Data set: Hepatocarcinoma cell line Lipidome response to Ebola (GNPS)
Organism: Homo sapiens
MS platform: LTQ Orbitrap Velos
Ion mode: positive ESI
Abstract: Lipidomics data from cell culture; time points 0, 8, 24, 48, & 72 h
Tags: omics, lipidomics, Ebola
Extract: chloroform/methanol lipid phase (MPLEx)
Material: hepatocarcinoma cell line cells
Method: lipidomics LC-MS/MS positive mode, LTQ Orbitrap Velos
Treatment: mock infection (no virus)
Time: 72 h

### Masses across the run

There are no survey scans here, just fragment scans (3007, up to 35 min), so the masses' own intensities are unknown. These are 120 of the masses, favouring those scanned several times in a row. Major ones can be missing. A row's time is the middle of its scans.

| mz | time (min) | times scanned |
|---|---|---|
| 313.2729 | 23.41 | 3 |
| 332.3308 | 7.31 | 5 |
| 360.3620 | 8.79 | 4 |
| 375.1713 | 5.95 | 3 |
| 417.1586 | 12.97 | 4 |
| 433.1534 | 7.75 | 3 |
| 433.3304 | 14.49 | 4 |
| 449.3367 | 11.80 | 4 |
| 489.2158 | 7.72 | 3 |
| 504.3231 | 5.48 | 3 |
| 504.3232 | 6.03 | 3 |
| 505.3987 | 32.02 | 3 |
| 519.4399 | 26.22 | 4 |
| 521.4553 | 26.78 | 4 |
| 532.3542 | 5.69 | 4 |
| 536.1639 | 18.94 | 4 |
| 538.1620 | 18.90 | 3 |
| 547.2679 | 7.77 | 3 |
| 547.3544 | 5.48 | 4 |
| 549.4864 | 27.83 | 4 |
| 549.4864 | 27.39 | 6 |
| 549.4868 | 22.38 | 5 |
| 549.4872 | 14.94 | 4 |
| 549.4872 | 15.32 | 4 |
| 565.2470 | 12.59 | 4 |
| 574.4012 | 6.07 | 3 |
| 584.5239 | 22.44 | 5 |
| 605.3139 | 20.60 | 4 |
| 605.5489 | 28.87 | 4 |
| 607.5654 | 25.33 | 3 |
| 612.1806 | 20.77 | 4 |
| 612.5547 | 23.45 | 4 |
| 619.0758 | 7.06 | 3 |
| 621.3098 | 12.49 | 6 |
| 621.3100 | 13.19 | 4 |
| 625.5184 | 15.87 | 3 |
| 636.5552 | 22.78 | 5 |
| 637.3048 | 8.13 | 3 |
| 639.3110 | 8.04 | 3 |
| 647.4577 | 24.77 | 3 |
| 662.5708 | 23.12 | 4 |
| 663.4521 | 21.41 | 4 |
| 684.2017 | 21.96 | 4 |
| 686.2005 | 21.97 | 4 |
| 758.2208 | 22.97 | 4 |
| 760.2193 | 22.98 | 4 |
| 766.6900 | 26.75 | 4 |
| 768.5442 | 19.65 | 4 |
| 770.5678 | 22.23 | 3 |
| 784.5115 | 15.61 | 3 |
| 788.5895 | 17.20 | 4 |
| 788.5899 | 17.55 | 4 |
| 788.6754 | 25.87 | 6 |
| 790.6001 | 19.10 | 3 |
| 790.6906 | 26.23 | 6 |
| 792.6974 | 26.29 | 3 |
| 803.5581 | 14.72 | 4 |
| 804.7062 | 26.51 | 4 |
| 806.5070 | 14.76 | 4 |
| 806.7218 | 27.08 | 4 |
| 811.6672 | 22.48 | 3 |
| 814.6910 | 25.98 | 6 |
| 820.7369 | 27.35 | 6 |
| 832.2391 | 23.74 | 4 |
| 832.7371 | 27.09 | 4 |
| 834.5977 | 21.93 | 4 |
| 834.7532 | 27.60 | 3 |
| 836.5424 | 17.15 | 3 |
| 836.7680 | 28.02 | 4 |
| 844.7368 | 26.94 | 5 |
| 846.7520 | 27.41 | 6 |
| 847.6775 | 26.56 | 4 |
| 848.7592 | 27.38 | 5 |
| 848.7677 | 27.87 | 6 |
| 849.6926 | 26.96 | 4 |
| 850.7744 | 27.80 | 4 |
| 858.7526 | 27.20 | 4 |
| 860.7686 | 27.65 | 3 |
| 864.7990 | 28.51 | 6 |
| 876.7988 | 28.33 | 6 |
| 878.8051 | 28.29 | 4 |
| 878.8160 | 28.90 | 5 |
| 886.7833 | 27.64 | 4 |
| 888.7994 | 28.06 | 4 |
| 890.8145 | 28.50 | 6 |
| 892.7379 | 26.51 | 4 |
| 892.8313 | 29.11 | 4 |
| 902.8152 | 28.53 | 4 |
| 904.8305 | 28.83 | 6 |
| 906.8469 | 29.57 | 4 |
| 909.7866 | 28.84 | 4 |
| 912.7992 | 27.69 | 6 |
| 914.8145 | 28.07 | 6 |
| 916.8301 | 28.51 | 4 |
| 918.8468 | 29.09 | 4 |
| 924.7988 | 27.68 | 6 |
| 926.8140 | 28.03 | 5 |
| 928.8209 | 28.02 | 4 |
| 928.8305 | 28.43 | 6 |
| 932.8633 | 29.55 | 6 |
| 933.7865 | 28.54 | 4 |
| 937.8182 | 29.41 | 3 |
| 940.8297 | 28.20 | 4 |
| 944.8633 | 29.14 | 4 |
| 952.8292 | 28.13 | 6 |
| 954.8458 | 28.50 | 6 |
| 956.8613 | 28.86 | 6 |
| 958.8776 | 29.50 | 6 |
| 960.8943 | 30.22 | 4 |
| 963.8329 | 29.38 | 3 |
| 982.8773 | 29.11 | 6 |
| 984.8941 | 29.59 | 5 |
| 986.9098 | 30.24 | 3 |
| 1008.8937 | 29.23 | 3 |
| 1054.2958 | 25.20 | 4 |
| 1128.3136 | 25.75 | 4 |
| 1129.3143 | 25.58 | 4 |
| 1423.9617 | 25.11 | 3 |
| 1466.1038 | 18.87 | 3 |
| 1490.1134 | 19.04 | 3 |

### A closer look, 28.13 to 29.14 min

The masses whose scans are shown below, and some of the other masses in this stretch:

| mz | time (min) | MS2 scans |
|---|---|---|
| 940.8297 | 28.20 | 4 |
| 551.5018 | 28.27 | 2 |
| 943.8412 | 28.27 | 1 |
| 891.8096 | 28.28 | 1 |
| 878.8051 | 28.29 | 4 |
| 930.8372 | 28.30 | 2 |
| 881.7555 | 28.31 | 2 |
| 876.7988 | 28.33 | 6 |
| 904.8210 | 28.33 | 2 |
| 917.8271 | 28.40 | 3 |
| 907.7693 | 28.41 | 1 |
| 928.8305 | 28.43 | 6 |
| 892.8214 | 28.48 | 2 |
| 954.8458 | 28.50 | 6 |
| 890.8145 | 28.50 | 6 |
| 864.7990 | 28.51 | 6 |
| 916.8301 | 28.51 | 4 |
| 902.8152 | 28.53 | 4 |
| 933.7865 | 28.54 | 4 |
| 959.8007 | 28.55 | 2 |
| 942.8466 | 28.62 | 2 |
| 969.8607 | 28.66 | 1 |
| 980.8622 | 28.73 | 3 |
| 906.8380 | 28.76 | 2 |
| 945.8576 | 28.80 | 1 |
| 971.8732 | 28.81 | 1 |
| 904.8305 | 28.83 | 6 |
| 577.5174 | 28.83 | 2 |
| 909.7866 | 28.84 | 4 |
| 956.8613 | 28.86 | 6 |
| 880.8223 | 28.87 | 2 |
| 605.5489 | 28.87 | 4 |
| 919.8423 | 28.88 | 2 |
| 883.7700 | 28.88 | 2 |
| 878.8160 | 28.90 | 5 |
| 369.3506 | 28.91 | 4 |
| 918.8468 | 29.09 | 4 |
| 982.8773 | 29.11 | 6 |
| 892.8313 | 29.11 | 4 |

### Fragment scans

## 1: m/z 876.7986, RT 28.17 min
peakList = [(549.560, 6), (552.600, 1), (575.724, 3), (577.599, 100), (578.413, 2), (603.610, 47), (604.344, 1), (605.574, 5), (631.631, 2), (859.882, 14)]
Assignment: Ion formula probably C55H106NO6+. A better scan would help confirm this.

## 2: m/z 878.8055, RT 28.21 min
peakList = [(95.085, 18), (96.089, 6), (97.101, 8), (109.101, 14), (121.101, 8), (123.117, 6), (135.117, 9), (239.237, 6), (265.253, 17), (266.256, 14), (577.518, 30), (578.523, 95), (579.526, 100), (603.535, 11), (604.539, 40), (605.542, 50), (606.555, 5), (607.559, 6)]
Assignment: The ion is C55H106NO6+. The selected precursor is its M+2 isotope peak.

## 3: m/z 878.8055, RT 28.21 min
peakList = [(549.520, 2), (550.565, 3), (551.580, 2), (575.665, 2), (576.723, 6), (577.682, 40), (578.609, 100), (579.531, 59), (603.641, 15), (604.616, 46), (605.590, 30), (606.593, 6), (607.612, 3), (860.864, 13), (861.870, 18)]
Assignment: The ion is C55H106NO6+. The selected precursor is its M+2 isotope peak.

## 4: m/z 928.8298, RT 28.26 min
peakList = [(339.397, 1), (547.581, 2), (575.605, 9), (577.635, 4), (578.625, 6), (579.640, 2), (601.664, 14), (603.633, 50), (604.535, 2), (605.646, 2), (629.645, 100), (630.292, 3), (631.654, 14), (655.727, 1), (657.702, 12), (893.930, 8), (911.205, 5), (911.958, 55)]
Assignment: Ion formula probably C59H110NO6+.

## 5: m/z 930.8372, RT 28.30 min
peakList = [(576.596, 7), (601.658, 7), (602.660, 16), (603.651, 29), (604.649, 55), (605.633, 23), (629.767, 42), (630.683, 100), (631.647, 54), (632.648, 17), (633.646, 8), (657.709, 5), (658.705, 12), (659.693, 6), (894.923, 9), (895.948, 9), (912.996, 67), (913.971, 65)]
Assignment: Ion formula probably C59H110NO6+. The selected precursor is its M+2 isotope peak.

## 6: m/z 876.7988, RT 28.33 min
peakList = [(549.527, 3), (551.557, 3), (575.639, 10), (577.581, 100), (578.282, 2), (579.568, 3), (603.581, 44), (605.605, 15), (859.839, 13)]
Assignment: Ion formula probably C55H106NO6+. A better scan would help confirm this. Estimated probability 0.75.

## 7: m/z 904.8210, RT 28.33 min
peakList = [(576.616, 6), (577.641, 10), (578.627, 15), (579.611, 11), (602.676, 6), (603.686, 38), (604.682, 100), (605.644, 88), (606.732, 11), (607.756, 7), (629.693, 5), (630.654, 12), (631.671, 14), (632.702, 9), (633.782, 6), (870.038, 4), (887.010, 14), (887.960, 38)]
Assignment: Ion formula probably C57H108NO6+. The selected precursor is its M+2 isotope peak.

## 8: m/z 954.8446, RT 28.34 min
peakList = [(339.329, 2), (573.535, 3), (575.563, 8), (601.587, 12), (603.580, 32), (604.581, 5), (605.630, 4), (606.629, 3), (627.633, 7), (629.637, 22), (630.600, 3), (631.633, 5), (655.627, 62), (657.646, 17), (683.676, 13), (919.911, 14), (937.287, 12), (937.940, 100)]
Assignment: Ion formula probably C61H112NO6+. A better scan would help confirm this.

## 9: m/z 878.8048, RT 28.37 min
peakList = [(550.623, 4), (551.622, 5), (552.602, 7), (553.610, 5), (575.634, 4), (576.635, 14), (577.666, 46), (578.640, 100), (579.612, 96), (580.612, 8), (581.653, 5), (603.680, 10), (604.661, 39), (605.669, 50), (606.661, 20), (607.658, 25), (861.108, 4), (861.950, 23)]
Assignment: Ion formula probably C55H106NO6+. The selected precursor is its M+2 isotope peak.

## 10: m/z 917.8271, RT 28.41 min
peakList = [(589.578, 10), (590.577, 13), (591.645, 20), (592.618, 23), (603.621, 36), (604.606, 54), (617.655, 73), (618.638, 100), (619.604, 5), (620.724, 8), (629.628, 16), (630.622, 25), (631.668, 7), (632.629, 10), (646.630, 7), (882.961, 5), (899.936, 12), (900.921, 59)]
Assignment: Ion formula probably C57H109N2O6+. Another ion of the same compound would help confirm this.

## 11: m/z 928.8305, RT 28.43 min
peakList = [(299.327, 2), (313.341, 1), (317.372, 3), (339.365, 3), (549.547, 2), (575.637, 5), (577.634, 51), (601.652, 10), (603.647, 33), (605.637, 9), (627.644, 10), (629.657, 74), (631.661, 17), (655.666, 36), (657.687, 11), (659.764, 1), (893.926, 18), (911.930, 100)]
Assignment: Ion formula probably C59H110NO6+. A better scan would help confirm this.

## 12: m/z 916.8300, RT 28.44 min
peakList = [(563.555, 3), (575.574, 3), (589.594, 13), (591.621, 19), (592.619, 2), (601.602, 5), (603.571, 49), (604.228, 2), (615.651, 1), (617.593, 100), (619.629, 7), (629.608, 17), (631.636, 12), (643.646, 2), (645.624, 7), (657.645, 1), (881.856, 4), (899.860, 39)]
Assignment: Ion formula probably C58H110NO6+.

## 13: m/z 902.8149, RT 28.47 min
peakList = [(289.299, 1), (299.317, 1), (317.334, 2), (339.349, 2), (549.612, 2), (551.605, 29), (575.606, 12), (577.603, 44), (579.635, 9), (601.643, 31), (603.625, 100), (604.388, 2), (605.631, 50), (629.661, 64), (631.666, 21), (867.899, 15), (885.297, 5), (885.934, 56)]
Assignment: The ion is C57H108NO6+.

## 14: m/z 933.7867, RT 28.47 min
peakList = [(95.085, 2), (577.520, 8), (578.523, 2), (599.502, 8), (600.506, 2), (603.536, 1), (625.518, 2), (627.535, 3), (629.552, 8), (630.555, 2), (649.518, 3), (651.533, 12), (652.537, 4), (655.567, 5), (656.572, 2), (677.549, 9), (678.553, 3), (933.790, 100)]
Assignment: C59H106NaO6+; most likely C59H106O6 as [M+Na]+. No structure assigned. Estimated probability 0.87. Class: Glycerolipids.
Peak assignments:
  95.085 C7H11+
  577.520 C37H69O4+
  603.536 C39H71O4+
  629.552 C41H73O4+
  649.518 C41H70NaO4+
  655.567 C43H75O4+
  677.549 C43H74NaO4+
  933.790 precursor

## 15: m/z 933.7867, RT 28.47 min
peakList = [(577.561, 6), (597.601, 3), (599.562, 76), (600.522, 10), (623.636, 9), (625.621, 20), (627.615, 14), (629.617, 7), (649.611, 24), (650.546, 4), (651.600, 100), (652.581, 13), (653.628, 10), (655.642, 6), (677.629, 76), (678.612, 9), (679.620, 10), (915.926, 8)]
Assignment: Ion formula probably C59H106NaO6+. A better scan would help confirm this.

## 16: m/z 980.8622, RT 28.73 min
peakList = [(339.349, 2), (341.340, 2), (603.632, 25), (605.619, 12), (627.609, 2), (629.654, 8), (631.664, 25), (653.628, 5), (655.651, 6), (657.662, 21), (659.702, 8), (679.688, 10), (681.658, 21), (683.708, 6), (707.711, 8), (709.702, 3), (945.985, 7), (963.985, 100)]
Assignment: Ion formula probably C63H114NO6+.

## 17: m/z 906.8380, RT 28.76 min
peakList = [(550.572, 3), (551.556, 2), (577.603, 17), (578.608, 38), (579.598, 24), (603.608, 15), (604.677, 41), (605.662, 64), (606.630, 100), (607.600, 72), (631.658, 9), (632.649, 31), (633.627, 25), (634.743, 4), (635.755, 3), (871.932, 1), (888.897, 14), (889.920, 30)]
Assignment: The ion is C57H110NO6+. The selected precursor is its M+2 isotope peak.

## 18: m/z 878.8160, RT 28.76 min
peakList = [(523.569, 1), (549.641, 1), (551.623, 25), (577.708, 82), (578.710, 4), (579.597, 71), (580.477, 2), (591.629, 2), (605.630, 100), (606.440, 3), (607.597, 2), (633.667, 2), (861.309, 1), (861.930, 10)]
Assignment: The ion is C55H108NO6+. A better scan would help confirm this.

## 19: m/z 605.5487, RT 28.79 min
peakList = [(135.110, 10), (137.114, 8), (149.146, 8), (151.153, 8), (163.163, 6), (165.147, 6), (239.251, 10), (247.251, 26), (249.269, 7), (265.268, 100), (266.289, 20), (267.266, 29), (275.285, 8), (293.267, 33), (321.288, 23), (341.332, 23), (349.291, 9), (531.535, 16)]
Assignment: Ion formula probably C39H73O4+.

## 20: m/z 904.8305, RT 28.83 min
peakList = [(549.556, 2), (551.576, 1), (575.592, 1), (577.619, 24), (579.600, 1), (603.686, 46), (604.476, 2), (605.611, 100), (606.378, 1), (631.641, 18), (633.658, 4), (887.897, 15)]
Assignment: Ion formula probably C57H110NO6+. Estimated probability 0.73.
Peak assignments:
  631.641 C43H83O2+

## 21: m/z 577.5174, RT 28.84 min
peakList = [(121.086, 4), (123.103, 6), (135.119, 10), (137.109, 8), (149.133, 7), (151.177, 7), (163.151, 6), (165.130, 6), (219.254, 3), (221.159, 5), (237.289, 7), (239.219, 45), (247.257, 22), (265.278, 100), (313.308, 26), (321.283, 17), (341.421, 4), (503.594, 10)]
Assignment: Ion formula probably C37H69O4+.

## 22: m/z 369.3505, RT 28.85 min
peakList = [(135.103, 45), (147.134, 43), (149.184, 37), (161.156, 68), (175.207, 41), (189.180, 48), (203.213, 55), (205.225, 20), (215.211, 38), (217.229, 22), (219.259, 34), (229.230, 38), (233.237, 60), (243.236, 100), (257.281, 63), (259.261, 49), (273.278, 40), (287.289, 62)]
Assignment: Ion formula probably C27H45+. A better scan would help confirm this. Some main peaks are unassigned, so the spectrum may be mixed.

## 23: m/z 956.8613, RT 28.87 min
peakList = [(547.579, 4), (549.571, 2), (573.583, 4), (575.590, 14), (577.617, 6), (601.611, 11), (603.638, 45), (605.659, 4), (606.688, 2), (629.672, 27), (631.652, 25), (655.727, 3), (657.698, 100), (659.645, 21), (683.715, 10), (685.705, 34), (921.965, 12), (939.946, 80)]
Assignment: Ion formula probably C61H114NO6+.

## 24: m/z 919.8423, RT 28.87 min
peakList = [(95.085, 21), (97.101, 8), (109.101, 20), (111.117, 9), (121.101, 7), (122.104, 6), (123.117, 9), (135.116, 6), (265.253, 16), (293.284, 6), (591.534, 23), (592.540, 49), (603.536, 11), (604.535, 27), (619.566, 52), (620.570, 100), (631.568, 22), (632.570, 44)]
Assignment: Ion formula probably C57H111N2O6+. Another ion of the same compound would help confirm this. Estimated probability 0.71.
Peak assignments:
  95.085 C7H11+
  97.101 C7H13+
  109.101 C8H13+
  111.117 C8H15+
  121.101 C9H13+
  123.117 C9H15+
  135.116 C10H15+
  265.253 C18H33O+
  293.284 C20H37O+
  591.534 C38H71O4+
  603.536 C39H71O4+
  619.566 C40H75O4+
  631.568 C41H75O4+

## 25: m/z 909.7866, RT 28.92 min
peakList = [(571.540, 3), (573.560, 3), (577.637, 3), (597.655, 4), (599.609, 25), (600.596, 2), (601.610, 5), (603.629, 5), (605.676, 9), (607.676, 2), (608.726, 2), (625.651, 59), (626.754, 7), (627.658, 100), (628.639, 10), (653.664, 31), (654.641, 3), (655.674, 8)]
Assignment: The ion is C57H106NaO6+. A better scan would help confirm this.

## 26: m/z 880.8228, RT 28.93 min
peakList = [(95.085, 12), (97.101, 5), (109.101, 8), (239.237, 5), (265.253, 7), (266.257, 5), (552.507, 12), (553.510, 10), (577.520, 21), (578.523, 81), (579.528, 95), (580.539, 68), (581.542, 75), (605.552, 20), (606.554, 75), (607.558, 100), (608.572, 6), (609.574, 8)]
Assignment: Ion formula probably C55H108NO6+. The selected precursor is its M+2 isotope peak.

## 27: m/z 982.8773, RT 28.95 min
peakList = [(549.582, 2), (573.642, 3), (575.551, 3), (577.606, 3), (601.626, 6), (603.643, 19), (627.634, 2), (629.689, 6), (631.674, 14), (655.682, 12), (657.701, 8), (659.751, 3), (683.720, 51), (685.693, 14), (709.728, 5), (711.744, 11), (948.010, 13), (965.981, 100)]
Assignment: Ion formula probably C63H116NO6+. A better scan would help confirm this.

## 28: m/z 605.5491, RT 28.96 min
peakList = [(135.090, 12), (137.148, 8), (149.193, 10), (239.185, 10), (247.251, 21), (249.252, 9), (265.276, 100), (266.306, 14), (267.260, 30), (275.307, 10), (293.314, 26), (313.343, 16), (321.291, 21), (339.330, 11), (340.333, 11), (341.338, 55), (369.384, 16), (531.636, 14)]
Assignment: Ion formula probably C39H73O4+. A better scan would help confirm this.

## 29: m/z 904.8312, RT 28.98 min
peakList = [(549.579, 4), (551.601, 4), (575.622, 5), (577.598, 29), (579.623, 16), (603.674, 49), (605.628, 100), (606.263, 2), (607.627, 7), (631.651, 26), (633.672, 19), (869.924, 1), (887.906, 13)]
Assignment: Ion formula probably C57H110NO6+. A better scan would help confirm this.

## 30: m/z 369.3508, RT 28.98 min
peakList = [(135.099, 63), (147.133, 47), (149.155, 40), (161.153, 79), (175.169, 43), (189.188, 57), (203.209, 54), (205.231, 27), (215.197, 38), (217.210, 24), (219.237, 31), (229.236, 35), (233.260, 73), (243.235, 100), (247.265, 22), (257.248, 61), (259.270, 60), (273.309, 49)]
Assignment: The ion is C27H45+. A better scan would help confirm this. Some main peaks are unassigned, so the spectrum may be mixed.

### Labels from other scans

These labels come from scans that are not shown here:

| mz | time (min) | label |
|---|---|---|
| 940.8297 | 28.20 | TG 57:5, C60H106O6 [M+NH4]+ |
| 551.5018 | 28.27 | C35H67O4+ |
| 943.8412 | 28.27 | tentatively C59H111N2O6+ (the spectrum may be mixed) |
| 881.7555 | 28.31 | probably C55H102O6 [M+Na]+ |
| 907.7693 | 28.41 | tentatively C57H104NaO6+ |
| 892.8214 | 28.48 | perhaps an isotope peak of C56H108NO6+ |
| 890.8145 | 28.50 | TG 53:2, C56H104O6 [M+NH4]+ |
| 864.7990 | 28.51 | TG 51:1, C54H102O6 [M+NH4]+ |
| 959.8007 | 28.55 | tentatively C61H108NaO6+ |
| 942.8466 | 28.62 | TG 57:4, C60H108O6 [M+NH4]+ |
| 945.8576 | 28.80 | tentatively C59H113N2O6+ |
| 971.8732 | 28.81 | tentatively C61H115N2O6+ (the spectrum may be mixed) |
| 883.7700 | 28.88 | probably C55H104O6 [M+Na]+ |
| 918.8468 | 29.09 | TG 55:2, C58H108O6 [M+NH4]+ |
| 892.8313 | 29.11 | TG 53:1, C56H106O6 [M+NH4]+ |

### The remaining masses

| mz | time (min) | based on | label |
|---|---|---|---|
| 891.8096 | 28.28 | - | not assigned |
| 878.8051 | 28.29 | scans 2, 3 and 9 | perhaps an isotope peak of C55H106NO6+ |
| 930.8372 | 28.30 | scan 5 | perhaps an isotope peak of C59H110NO6+ |
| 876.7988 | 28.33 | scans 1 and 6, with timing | probably [M+NH4]+ of the molecule that gives 881.7555 (C55H102O6) |
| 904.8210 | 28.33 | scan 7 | perhaps an isotope peak of C57H108NO6+ |
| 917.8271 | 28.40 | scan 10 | tentatively C57H109N2O6+ |
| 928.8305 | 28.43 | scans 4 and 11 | tentatively C59H110NO6+ |
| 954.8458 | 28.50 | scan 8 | tentatively C61H112NO6+ |
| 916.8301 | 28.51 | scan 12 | tentatively C58H110NO6+ |
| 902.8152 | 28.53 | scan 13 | probably C57H108NO6+ |
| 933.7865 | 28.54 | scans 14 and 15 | probably C59H106O6 [M+Na]+ |
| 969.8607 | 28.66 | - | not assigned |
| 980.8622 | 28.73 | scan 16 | tentatively C63H114NO6+ |
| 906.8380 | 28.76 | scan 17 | perhaps an isotope peak of C57H110NO6+ |
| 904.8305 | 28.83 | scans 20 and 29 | tentatively C57H110NO6+ |
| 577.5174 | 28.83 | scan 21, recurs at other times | tentatively C37H69O4+ (perhaps background, or a peak's tail) |
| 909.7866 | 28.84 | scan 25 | probably C57H106NaO6+ |
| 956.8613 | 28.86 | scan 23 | tentatively C61H114NO6+ |
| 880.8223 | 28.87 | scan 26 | perhaps an isotope peak of C55H108NO6+ |
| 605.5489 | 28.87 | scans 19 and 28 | tentatively C39H73O4+ |
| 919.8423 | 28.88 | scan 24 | tentatively C57H111N2O6+ |
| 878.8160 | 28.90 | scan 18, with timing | probably [M+NH4]+ of the molecule that gives 883.7700 (C55H104O6) |
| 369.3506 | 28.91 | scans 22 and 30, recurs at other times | tentatively C27H45+ (the spectrum may be mixed) (perhaps background, or a peak's tail) |
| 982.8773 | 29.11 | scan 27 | tentatively C63H116NO6+ |

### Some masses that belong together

- At 28.31 min, 2 masses probably come from one molecule, C55H102O6: 881.7555 [M+Na]+ and 876.7988 [M+NH4]+.
- At 28.88 min, 2 masses probably come from one molecule, C55H104O6: 883.7700 [M+Na]+ and 878.8160 [M+NH4]+.